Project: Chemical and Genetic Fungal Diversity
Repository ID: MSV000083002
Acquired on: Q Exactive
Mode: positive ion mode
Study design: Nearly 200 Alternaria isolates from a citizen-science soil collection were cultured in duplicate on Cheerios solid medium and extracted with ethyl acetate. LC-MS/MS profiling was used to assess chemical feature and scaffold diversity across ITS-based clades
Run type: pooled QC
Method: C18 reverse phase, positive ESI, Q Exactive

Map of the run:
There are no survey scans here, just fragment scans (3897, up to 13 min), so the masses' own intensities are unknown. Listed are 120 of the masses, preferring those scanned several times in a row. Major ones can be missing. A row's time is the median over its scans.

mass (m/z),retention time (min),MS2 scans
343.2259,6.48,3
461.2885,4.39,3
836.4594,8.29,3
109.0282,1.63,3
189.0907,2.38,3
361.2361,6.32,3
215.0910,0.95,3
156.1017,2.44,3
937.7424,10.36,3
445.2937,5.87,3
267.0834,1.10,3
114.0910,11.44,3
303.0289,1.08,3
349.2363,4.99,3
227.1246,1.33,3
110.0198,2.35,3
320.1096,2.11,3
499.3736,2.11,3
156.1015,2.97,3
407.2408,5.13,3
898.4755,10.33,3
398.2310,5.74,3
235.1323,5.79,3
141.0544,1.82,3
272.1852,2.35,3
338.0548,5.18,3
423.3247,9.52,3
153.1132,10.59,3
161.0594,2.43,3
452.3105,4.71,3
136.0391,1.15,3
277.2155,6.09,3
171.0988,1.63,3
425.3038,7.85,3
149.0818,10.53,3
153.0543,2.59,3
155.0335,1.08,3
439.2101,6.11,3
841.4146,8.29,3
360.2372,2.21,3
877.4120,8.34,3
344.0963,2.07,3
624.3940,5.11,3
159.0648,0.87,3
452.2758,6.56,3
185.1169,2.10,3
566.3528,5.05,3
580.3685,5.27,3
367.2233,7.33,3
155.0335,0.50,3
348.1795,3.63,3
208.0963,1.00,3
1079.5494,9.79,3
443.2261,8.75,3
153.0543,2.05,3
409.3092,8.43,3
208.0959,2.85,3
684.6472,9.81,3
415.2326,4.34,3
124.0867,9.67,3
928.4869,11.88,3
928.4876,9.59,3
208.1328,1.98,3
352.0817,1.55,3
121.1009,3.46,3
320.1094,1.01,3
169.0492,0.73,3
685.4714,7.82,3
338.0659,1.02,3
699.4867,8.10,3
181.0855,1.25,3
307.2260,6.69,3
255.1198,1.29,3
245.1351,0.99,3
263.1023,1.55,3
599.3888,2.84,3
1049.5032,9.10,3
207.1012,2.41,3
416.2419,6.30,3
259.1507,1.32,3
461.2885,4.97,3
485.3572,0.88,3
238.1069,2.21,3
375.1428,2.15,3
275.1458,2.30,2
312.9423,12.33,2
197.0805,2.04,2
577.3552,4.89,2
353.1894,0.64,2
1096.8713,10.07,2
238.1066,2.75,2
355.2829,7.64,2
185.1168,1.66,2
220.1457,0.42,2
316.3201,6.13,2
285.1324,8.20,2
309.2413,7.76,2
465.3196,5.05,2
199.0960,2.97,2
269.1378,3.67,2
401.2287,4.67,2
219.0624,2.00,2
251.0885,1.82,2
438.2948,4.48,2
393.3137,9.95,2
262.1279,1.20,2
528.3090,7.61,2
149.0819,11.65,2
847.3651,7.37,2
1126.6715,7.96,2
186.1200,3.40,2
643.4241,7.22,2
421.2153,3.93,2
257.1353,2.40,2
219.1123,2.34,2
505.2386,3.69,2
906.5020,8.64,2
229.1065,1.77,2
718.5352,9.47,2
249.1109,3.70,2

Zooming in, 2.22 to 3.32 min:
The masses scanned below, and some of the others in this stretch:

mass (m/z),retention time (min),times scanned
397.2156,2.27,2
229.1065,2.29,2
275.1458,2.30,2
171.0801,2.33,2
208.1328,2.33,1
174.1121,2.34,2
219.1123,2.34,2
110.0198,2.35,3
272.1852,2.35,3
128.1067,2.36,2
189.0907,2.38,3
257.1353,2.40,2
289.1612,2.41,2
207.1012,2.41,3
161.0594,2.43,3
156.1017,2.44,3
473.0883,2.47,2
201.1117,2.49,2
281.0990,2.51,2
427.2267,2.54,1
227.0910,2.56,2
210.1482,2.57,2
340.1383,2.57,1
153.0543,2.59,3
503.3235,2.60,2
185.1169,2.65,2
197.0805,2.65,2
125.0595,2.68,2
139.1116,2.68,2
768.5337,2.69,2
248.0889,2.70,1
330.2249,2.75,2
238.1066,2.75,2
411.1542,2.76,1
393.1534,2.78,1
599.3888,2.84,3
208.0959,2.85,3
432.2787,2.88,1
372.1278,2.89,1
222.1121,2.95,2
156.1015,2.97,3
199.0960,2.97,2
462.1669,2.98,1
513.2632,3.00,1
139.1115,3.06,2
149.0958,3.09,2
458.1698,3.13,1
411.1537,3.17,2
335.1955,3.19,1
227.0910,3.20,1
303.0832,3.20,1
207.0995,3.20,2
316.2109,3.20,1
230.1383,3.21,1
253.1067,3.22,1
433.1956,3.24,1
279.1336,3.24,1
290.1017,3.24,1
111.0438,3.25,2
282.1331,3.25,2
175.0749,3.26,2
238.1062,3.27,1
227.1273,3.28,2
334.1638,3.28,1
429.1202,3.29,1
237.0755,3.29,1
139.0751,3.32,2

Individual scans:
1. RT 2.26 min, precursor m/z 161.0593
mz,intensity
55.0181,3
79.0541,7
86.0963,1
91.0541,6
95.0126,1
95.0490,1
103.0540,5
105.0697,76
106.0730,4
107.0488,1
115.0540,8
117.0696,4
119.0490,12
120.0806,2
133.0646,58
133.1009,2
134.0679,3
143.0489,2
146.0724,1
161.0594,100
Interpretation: The ion is C10H9O2+.
Fragment ions:
- 161.0594: precursor
- 133.0646: C9H9O+ (loss of CO)
- 119.0490: C8H7O+ (loss of C2H2O)
- 117.0696: C9H9+ (loss of CO2)
- 115.0540: C9H7+ (loss of CH2O2)
- 105.0697: C8H9+ (loss of C2O2)
- 103.0540: C8H7+ (loss of C2H2O2)
- 91.0541: C7H7+ (loss of C3H2O2)
- 79.0541: C6H7+ (loss of C4H2O2)
- 55.0181: C3H3O+

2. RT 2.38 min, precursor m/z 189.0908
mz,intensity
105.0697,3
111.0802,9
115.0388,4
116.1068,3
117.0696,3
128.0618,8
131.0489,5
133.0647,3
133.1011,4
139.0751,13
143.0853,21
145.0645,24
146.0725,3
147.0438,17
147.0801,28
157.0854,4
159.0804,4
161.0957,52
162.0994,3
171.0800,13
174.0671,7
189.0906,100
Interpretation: The ion is C12H13O2+.
Fragment ions:
- 189.0906: precursor
- 174.0671: C11H10O2+•
- 171.0800: C12H11O+ (loss of H2O)
- 161.0957: C11H13O+ (loss of CO)
- 159.0804: C11H11O+ (loss of CH2O)
- 147.0801: C10H11O+ (loss of C2H2O)
- 147.0438: C9H7O2+ (loss of C3H6)
- 145.0645: C10H9O+ (loss of C2H4O)
- 143.0853: C11H11+ (loss of CH2O2)
- 139.0751: C8H11O2+ (loss of C4H2)
- 133.1011: C10H13+ (loss of C2O2)
- 133.0647: C9H9O+ (loss of C3H4O)
- 131.0489: C9H7O+ (loss of C3H6O)
- 128.0618: C10H8+•
- 117.0696: C9H9+ (loss of C3H4O2)
- 105.0697: C8H9+ (loss of C4H4O2)

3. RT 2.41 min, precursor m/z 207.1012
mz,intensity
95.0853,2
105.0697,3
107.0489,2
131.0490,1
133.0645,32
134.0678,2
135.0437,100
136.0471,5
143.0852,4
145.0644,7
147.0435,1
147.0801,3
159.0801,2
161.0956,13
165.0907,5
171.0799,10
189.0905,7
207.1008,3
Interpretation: The ion is C12H15O3+.
Ranked candidates for C12H16O4 [M+H-H2O]+:
- 1-(1,3-Dihydro-4-hydroxy-1-isobenzofuran, CC(O)C(O)CC1OCc2c(O)cccc21: 10%
- other: 90%
Fragment ions:
- 207.1008: precursor
- 189.0905: C12H13O2+ (loss of H2O)
- 171.0799: C12H11O+ (loss of 2 H2O)
- 165.0907: C10H13O2+ (loss of C2H2O)
- 161.0956: C11H13O+ (loss of CH2O2)
- 145.0644: C10H9O+ (loss of C2H6O2)
- 143.0852: C11H11+ (loss of CH2O2 + H2O)
- 135.0437: C8H7O2+ (loss of C4H8O)
- 133.0645: C9H9O+ (loss of C3H6O2)

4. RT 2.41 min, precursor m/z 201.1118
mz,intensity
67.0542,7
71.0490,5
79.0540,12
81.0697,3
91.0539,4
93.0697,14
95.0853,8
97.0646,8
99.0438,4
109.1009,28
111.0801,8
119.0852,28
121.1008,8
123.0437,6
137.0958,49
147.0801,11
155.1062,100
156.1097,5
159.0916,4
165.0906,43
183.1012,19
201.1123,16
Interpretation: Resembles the [M+H-H2O]+ spectrum of Sebacic acid (O=C(O)CCCCCCCCC(=O)O, m/z 185.1172); the precursor differs by +O. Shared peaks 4, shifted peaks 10. Ion formula C10H17O4+. Treat the relationship as a lead only.
Fragment ions:
- 201.1123: precursor
- 183.1012: C10H15O3+ (loss of H2O)
- 165.0906: C10H13O2+ (loss of 2 H2O)
- 155.1062: C9H15O2+ (loss of CH2O2)
- 147.0801: C10H11O+ (loss of 3 H2O)
- 137.0958: C9H13O+ (loss of CH2O2 + H2O)
- 121.1008: C9H13+ (loss of CH4O4)
- 119.0852: C9H11+
- 111.0801: C7H11O+ (loss of C3H6O3)
- 99.0438: C5H7O2+
- 97.0646: C6H9O+
- 95.0853: C7H11+
- 93.0697: C7H9+
- 81.0697: C6H9+
- 79.0540: C6H7+
- 67.0542: C5H7+

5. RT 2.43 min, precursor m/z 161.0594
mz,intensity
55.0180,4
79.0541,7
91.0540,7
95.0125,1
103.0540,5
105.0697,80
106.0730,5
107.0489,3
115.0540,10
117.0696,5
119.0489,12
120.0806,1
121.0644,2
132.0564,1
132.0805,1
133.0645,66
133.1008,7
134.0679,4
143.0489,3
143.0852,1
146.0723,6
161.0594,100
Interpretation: The ion is C10H9O2+.
Fragment ions:
- 161.0594: precursor
- 133.0645: C9H9O+ (loss of CO)
- 119.0489: C8H7O+ (loss of C2H2O)
- 117.0696: C9H9+ (loss of CO2)
- 115.0540: C9H7+ (loss of CH2O2)
- 105.0697: C8H9+ (loss of C2O2)
- 103.0540: C8H7+ (loss of C2H2O2)
- 91.0540: C7H7+ (loss of C3H2O2)
- 79.0541: C6H7+ (loss of C4H2O2)
- 55.0180: C3H3O+

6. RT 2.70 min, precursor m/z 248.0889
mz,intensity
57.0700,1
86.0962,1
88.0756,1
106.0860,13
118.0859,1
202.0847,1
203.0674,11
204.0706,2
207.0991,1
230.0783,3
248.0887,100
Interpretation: Ion C11H15NNaO4+, likely [M+Na]+ of C11H15NO4; structure open.
Fragment ions:
- 248.0887: precursor
- 230.0783: C11H13NNaO3+ (loss of H2O)
- 203.0674: C10H12NaO3+ (loss of CH3NO)
- 118.0859: C5H12NO2+
- 106.0860: C4H12NO2+
- 88.0756: C4H10NO+
- 86.0962: C5H12N+
- 57.0700: C4H9+

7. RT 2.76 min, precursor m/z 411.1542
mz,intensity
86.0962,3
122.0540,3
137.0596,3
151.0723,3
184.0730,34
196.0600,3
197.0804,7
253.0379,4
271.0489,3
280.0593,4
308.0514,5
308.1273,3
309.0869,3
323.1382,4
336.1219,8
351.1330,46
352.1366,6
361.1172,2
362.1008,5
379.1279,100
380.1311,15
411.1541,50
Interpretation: Mass differences fit CH4O to 379.1279, C2H4O2 to 351.1330. Formula candidates: C22H23N2O6+ 0.58. Top candidate: [M+H]+ of C22H22N2O6. Assuming C22H23N2O6+: fragment formulas: 379.1279 C21H19N2O5+, 362.1008 C21H16NO5+, 351.1330 C20H19N2O4+, 336.1219 C20H18NO4+, 323.1382 C19H19N2O3+, 197.0804 C10H13O4+. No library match.

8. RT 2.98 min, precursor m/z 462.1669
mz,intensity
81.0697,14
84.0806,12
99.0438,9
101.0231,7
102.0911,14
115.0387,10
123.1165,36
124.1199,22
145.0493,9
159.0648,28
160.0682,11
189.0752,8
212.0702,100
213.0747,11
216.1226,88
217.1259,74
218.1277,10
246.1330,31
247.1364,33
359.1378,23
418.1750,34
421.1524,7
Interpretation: By mass alone: 159.0648 C7H11O4+, 145.0493 C6H9O4+, 123.1165 C9H15+, 115.0387 C5H7O3+, 102.0911 C5H12NO+, 101.0231 C4H5O3+, 99.0438 C5H7O2+, 84.0806 C5H10N+, 81.0697 C6H9+. Formula: undetermined. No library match.

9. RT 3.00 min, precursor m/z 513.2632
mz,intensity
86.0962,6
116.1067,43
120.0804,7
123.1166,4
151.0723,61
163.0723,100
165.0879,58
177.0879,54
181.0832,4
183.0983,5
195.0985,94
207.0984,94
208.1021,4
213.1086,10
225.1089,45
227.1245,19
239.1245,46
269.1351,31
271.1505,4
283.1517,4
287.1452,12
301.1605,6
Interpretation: By mass alone: 120.0804 C8H10N+, 116.1067 C6H14NO+, 86.0962 C5H12N+. Formula: undetermined. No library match.

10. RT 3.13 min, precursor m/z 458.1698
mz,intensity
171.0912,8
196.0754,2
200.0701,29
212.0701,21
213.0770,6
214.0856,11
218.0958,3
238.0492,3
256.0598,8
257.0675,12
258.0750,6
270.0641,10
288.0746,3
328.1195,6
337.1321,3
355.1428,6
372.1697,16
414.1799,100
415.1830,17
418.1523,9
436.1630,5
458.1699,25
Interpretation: Ion formula probably C26H24N3O5+.
Fragment ions:
- 458.1699: precursor
- 414.1799: C25H24N3O3+ (loss of CO2)
- 372.1697: C23H22N3O2+ (loss of C3H2O3)
- 355.1428: C23H19N2O2+
- 258.0750: C14H12NO4+
- 257.0675: C14H11NO4+•
- 256.0598: C14H10NO4+
- 214.0856: C13H12NO2+
- 212.0701: C13H10NO2+
- 200.0701: C12H10NO2+
- 171.0912: C11H11N2+

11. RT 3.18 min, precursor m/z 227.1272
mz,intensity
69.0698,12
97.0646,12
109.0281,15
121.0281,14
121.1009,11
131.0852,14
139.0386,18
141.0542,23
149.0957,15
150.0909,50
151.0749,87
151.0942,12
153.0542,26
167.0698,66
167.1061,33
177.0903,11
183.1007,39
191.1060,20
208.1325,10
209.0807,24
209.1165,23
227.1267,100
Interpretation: Ion C12H19O4+, likely [M+H]+ of C12H18O4; structure open.
Fragment ions:
- 227.1267: precursor
- 209.1165: C12H17O3+ (loss of H2O)
- 191.1060: C12H15O2+ (loss of 2 H2O)
- 183.1007: C10H15O3+ (loss of C2H4O)
- 177.0903: C11H13O2+
- 167.1061: C10H15O2+ (loss of C2H4O2)
- 167.0698: C9H11O3+ (loss of C3H8O)
- 153.0542: C8H9O3+ (loss of C4H10O)
- 151.0749: C9H11O2+ (loss of C3H8O2)
- 149.0957: C10H13O+ (loss of C2H6O3)
- 141.0542: C7H9O3+ (loss of C5H10O)
- 139.0386: C7H7O3+ (loss of C5H12O)
- 131.0852: C10H11+
- 121.1009: C9H13+
- 121.0281: C7H5O2+
- 109.0281: C6H5O2+
- 97.0646: C6H9O+
- 69.0698: C5H9+

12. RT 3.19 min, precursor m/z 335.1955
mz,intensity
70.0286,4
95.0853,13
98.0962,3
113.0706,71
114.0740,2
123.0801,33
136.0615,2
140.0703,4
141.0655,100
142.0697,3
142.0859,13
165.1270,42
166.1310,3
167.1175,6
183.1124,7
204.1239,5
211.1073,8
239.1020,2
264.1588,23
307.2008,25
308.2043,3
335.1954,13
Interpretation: The ion is C18H27N2O4+. Class: Carboxylic acids and derivatives.
Fragment ions:
- 335.1954: precursor
- 307.2008: C17H27N2O3+ (loss of CO)
- 264.1588: C15H22NO3+ (loss of C3H5NO)
- 211.1073: C10H15N2O3+
- 183.1124: C9H15N2O2+
- 167.1175: C9H15N2O+
- 165.1270: C11H17O+
- 142.0859: C7H12NO2+
- 141.0655: C6H9N2O2+
- 123.0801: C8H11O+
- 113.0706: C5H9N2O+
- 95.0853: C7H11+
- 70.0286: C3H4NO+

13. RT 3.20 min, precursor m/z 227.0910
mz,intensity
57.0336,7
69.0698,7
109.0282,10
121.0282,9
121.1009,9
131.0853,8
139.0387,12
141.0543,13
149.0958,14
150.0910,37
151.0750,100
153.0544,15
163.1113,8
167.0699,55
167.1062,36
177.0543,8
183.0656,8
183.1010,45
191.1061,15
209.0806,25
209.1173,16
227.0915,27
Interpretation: Ion C11H15O5+, likely [M+H]+ of C11H14O5; structure open.
Ranked candidates for C11H14O5 [M+H]+:
- COC1=CC(=O)OC2(C)OCC(C)C(O)=C12: 8%
- Sarracenin, COC(=O)C1=COC2OC3CC1C2C(C)O3: 3%
- COC(=O)C1=COC2OC3OC(C)CC2C13: 3%
- other: 86%
Fragment ions:
- 227.0915: precursor
- 209.0806: C11H13O4+ (loss of H2O)
- 183.1010: C10H15O3+ (loss of CO2)
- 183.0656: C9H11O4+ (loss of C2H4O)
- 177.0543: C10H9O3+
- 167.0699: C9H11O3+ (loss of C2H4O2)
- 153.0544: C8H9O3+ (loss of C3H6O2)
- 151.0750: C9H11O2+ (loss of C2H4O3)
- 149.0958: C10H13O+ (loss of CH2O4)
- 141.0543: C7H9O3+ (loss of C4H6O2)
- 139.0387: C7H7O3+ (loss of C4H8O2)
- 131.0853: C10H11+ (loss of CH4O5)
- 121.1009: C9H13+
- 121.0282: C7H5O2+
- 109.0282: C6H5O2+
- 69.0698: C5H9+
- 57.0336: C3H5O+

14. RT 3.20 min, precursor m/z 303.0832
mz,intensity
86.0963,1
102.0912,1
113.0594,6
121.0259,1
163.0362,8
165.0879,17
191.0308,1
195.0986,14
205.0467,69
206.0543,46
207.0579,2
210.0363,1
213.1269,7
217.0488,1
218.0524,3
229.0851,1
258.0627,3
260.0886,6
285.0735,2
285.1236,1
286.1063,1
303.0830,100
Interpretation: Ion C14H16NaO6+, likely [M+Na]+ of C14H16O6; structure open.
Ranked candidates for C14H16O6 [M+Na]+:
- COc1cc(C(C)(O)C2OC(=O)C=C2C)oc(=O)c1C (in silico): 14%
- COC1=CC(=O)OC2(C)C1C1C(OC)=CC(=O)OC12C: 4%
- other: 82%
Fragment ions:
- 303.0830: precursor
- 206.0543: C9H11NaO4+•
- 205.0467: C9H10NaO4+ (loss of C5H6O2)
- 163.0362: C7H8NaO3+
- 113.0594: C6H9O2+

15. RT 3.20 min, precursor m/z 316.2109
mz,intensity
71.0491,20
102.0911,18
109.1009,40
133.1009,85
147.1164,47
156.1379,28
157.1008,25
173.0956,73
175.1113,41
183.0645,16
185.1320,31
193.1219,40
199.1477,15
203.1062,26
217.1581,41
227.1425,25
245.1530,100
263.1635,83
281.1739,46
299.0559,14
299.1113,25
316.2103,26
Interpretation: The ion is C16H30NO5+.
Fragment ions:
- 316.2103: precursor
- 281.1739: C16H25O4+ (loss of H2O + NH3)
- 263.1635: C16H23O3+ (loss of 2 H2O + NH3)
- 245.1530: C16H21O2+
- 227.1425: C16H19O+
- 217.1581: C15H21O+
- 203.1062: C13H15O2+
- 199.1477: C15H19+
- 185.1320: C14H17+
- 173.0956: C12H13O+
- 157.1008: C12H13+
- 156.1379: C9H18NO+
- 147.1164: C11H15+
- 133.1009: C10H13+
- 109.1009: C8H13+
- 71.0491: C4H7O+

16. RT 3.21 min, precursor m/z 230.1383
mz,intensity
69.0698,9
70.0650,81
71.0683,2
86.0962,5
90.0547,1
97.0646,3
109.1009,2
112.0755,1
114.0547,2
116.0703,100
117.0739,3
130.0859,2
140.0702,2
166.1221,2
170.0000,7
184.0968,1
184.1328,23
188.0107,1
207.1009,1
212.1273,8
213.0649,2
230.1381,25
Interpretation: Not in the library, but it fragments like 3-hydroxydecanoyl proline (CCCCCCCC(O)CC(=O)N1CCCC1C(=O)O) offset by -56.0626 = -C4H8. 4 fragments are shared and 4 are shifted. Likely C11H19NO4, observed as [M+H]+. Likely change: C4H8 fewer (shorter chain). The formula is firmer than the structure.
Fragment ions:
- 230.1381: precursor
- 212.1273: C11H18NO3+ (loss of H2O)
- 184.1328: C10H18NO2+ (loss of CH2O2)
- 166.1221: C10H16NO+ (loss of CH2O2 + H2O)
- 140.0702: C7H10NO2+ (loss of C4H10O2)
- 116.0703: C5H10NO2+
- 114.0547: C5H8NO2+
- 97.0646: C6H9O+
- 70.0650: C4H8N+
- 69.0698: C5H9+

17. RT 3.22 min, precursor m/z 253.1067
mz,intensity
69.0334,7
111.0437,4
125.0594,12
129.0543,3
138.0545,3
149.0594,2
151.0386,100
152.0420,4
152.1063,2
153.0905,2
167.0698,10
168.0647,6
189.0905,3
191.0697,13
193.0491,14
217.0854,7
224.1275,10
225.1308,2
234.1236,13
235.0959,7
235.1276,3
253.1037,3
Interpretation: Ion C13H17O5+, likely [M+H]+ of C13H16O5; structure open.
Fragment ions:
- 253.1037: precursor
- 235.0959: C13H15O4+ (loss of H2O)
- 217.0854: C13H13O3+ (loss of 2 H2O)
- 193.0491: C10H9O4+ (loss of C3H8O)
- 191.0697: C11H11O3+ (loss of C2H6O2)
- 167.0698: C9H11O3+ (loss of C4H6O2)
- 151.0386: C8H7O3+
- 125.0594: C7H9O2+
- 111.0437: C6H7O2+
- 69.0334: C4H5O+

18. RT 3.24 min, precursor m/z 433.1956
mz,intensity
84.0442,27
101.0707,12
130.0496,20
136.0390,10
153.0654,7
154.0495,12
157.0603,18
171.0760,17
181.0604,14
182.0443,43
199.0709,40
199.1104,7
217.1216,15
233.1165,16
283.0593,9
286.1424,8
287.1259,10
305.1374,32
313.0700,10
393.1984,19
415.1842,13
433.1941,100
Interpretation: Ion C22H29N2O7+, likely [M+H]+ of C22H28N2O7; structure open.
Fragment ions:
- 433.1941: precursor
- 415.1842: C22H27N2O6+ (loss of H2O)
- 305.1374: C17H21O5+
- 286.1424: C17H20NO3+
- 233.1165: C14H17O3+
- 217.1216: C14H17O2+
- 199.1104: C14H15O+
- 199.0709: C8H11N2O4+
- 182.0443: C8H8NO4+
- 181.0604: C8H9N2O3+
- 171.0760: C7H11N2O3+
- 157.0603: C6H9N2O3+
- 154.0495: C7H8NO3+
- 153.0654: C7H9N2O2+
- 136.0390: C7H6NO2+
- 130.0496: C5H8NO3+
- 101.0707: C4H9N2O+
- 84.0442: C4H6NO+

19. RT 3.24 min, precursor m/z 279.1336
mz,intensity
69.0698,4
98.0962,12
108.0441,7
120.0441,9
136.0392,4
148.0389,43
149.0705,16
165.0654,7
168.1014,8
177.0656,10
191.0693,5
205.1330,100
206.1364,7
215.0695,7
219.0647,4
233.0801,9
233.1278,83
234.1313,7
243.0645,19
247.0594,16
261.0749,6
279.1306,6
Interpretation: Ion formula probably C14H19N2O4+.
Fragment ions:
- 279.1306: precursor
- 233.1278: C13H17N2O2+ (loss of CH2O2)
- 233.0801: C13H13O4+ (loss of CH6N2)
- 219.0647: C12H11O4+ (loss of C2H8N2)
- 215.0695: C13H11O3+
- 205.1330: C12H17N2O+ (loss of C2H2O3)
- 191.0693: C11H11O3+ (loss of C3H8N2O)
- 177.0656: C9H9N2O2+
- 168.1014: C9H14NO2+
- 165.0654: C8H9N2O2+
- 149.0705: C8H9N2O+
- 148.0389: C8H6NO2+
- 136.0392: C7H6NO2+
- 120.0441: C7H6NO+
- 108.0441: C6H6NO+
- 98.0962: C6H12N+
- 69.0698: C5H9+

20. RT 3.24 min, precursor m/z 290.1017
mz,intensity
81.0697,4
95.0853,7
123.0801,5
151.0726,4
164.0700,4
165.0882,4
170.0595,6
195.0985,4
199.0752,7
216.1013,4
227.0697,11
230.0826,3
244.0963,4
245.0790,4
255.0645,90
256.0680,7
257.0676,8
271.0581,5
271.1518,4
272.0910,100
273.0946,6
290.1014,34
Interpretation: The ion is C15H16NO5+.
Fragment ions:
- 290.1014: precursor
- 272.0910: C15H14NO4+ (loss of H2O)
- 255.0645: C15H11O4+ (loss of H2O + NH3)
- 244.0963: C14H14NO3+ (loss of CH2O2)
- 227.0697: C14H11O3+ (loss of CH5NO2)
- 199.0752: C13H11O2+ (loss of C2H5NO3)
- 170.0595: C11H8NO+
- 164.0700: C9H10NO2+
- 123.0801: C8H11O+
- 95.0853: C7H11+
- 81.0697: C6H9+

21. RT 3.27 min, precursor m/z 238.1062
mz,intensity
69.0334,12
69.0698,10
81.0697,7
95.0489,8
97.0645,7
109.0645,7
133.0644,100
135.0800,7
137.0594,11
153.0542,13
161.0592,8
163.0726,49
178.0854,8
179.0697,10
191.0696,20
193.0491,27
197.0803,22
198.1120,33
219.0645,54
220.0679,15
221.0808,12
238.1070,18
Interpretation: The ion is C12H16NO4+.
Fragment ions:
- 238.1070: precursor
- 221.0808: C12H13O4+ (loss of NH3)
- 197.0803: C10H13O4+ (loss of C2H3N)
- 193.0491: C10H9O4+ (loss of C2H7N)
- 191.0696: C11H11O3+ (loss of CH5NO)
- 179.0697: C10H11O3+ (loss of C2H5NO)
- 178.0854: C10H12NO2+ (loss of C2H4O2)
- 161.0592: C10H9O2+ (loss of C2H7NO2)
- 153.0542: C8H9O3+ (loss of C4H7NO)
- 137.0594: C8H9O2+
- 135.0800: C9H11O+
- 133.0644: C9H9O+
- 109.0645: C7H9O+
- 97.0645: C6H9O+
- 95.0489: C6H7O+
- 81.0697: C6H9+
- 69.0698: C5H9+
- 69.0334: C4H5O+

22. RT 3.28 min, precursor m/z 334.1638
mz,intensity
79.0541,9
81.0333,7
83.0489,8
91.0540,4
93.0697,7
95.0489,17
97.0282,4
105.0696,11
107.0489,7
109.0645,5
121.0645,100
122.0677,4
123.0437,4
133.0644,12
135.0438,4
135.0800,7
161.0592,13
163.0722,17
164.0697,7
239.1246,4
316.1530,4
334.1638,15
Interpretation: The ion is C18H24NO5+.
Fragment ions:
- 334.1638: precursor
- 316.1530: C18H22NO4+ (loss of H2O)
- 164.0697: C9H10NO2+
- 161.0592: C10H9O2+
- 135.0800: C9H11O+
- 135.0438: C8H7O2+
- 133.0644: C9H9O+
- 121.0645: C8H9O+
- 109.0645: C7H9O+
- 107.0489: C7H7O+
- 105.0696: C8H9+
- 97.0282: C5H5O2+
- 95.0489: C6H7O+
- 93.0697: C7H9+
- 91.0540: C7H7+
- 83.0489: C5H7O+
- 81.0333: C5H5O+
- 79.0541: C6H7+

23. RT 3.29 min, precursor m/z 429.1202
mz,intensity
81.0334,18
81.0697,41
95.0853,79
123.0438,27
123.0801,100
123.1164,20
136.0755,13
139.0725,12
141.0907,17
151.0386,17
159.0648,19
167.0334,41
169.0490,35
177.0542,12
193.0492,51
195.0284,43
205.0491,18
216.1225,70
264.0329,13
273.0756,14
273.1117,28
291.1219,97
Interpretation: Ion C19H25O9S+, likely [M+H]+ of C19H24O9S; structure open.
Fragment ions:
- 291.1219: C16H19O5+
- 273.1117: C16H17O4+
- 273.0756: C15H13O5+
- 205.0491: C11H9O4+
- 195.0284: C9H7O5+
- 193.0492: C10H9O4+
- 177.0542: C10H9O3+
- 169.0490: C8H9O4+
- 167.0334: C8H7O4+
- 159.0648: C7H11O4+
- 151.0386: C8H7O3+
- 141.0907: C8H13O2+
- 123.1164: C9H15+
- 123.0801: C8H11O+
- 123.0438: C7H7O2+
- 95.0853: C7H11+
- 81.0697: C6H9+
- 81.0334: C5H5O+

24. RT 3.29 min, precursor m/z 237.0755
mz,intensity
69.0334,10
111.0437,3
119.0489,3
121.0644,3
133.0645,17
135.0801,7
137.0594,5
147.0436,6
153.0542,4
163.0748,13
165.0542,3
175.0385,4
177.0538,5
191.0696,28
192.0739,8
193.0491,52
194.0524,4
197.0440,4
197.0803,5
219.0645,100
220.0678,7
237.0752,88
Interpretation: The ion is C12H13O5+. Class: Organooxygen compounds.
Fragment ions:
- 237.0752: precursor
- 219.0645: C12H11O4+ (loss of H2O)
- 193.0491: C10H9O4+ (loss of C2H4O)
- 191.0696: C11H11O3+ (loss of CH2O2)
- 177.0538: C10H9O3+ (loss of C2H4O2)
- 163.0748: C10H11O2+ (loss of C2H2O3)
- 153.0542: C8H9O3+ (loss of C4H4O2)
- 147.0436: C9H7O2+ (loss of C3H6O3)
- 137.0594: C8H9O2+
- 135.0801: C9H11O+
- 133.0645: C9H9O+
- 69.0334: C4H5O+

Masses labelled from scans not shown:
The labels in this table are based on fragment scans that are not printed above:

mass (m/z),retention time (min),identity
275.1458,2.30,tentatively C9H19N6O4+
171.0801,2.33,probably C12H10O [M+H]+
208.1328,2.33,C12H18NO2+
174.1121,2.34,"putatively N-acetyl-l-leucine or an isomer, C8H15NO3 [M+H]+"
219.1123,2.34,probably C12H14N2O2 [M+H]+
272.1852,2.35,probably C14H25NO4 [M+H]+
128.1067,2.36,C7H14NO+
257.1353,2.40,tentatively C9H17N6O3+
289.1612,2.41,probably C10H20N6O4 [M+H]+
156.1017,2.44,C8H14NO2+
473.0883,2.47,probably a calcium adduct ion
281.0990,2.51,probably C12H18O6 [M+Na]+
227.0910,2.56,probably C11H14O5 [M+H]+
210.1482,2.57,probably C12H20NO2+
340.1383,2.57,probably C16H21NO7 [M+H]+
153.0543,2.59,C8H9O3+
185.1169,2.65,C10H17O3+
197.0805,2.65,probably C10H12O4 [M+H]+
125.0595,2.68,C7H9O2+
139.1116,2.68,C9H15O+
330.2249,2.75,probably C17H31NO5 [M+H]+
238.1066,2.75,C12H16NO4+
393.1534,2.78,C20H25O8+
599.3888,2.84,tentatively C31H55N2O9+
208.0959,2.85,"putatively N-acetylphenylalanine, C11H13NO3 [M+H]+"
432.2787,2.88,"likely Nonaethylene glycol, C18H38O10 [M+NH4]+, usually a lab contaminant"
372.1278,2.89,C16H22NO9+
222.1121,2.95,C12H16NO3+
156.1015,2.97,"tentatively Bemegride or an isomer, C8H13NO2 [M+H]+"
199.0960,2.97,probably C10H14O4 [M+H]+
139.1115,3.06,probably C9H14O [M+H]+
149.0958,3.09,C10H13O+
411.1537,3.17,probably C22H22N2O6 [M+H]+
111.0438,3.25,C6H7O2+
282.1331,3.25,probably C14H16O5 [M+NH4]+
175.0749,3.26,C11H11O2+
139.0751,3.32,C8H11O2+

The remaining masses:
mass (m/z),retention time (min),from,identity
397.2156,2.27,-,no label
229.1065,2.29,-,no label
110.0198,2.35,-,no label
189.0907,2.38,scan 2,C12H13O2+
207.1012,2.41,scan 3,C12H15O3+
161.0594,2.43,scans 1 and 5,C10H9O2+
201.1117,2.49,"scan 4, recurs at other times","C10H17O4+ (perhaps background, or a peak's tail)"
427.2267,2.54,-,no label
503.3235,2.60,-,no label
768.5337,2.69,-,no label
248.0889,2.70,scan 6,probably C11H15NO4 [M+Na]+
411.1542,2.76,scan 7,no label
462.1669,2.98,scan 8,no label
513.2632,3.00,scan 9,no label
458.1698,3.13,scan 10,tentatively C26H24N3O5+
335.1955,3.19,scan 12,C18H27N2O4+
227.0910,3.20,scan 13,probably C11H14O5 [M+H]+
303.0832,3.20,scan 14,probably C14H16O6 [M+Na]+
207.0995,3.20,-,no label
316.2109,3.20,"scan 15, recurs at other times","C16H30NO5+ (perhaps background, or a peak's tail)"
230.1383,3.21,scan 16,probably C11H19NO4 [M+H]+
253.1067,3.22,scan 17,probably C13H16O5 [M+H]+
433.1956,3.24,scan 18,probably C22H28N2O7 [M+H]+
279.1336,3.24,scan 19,tentatively C14H19N2O4+
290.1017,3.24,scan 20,C15H16NO5+
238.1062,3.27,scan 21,C12H16NO4+
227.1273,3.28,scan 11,probably C12H18O4 [M+H]+
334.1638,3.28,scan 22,C18H24NO5+
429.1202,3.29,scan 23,probably C19H24O9S [M+H]+
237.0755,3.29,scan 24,C12H13O5+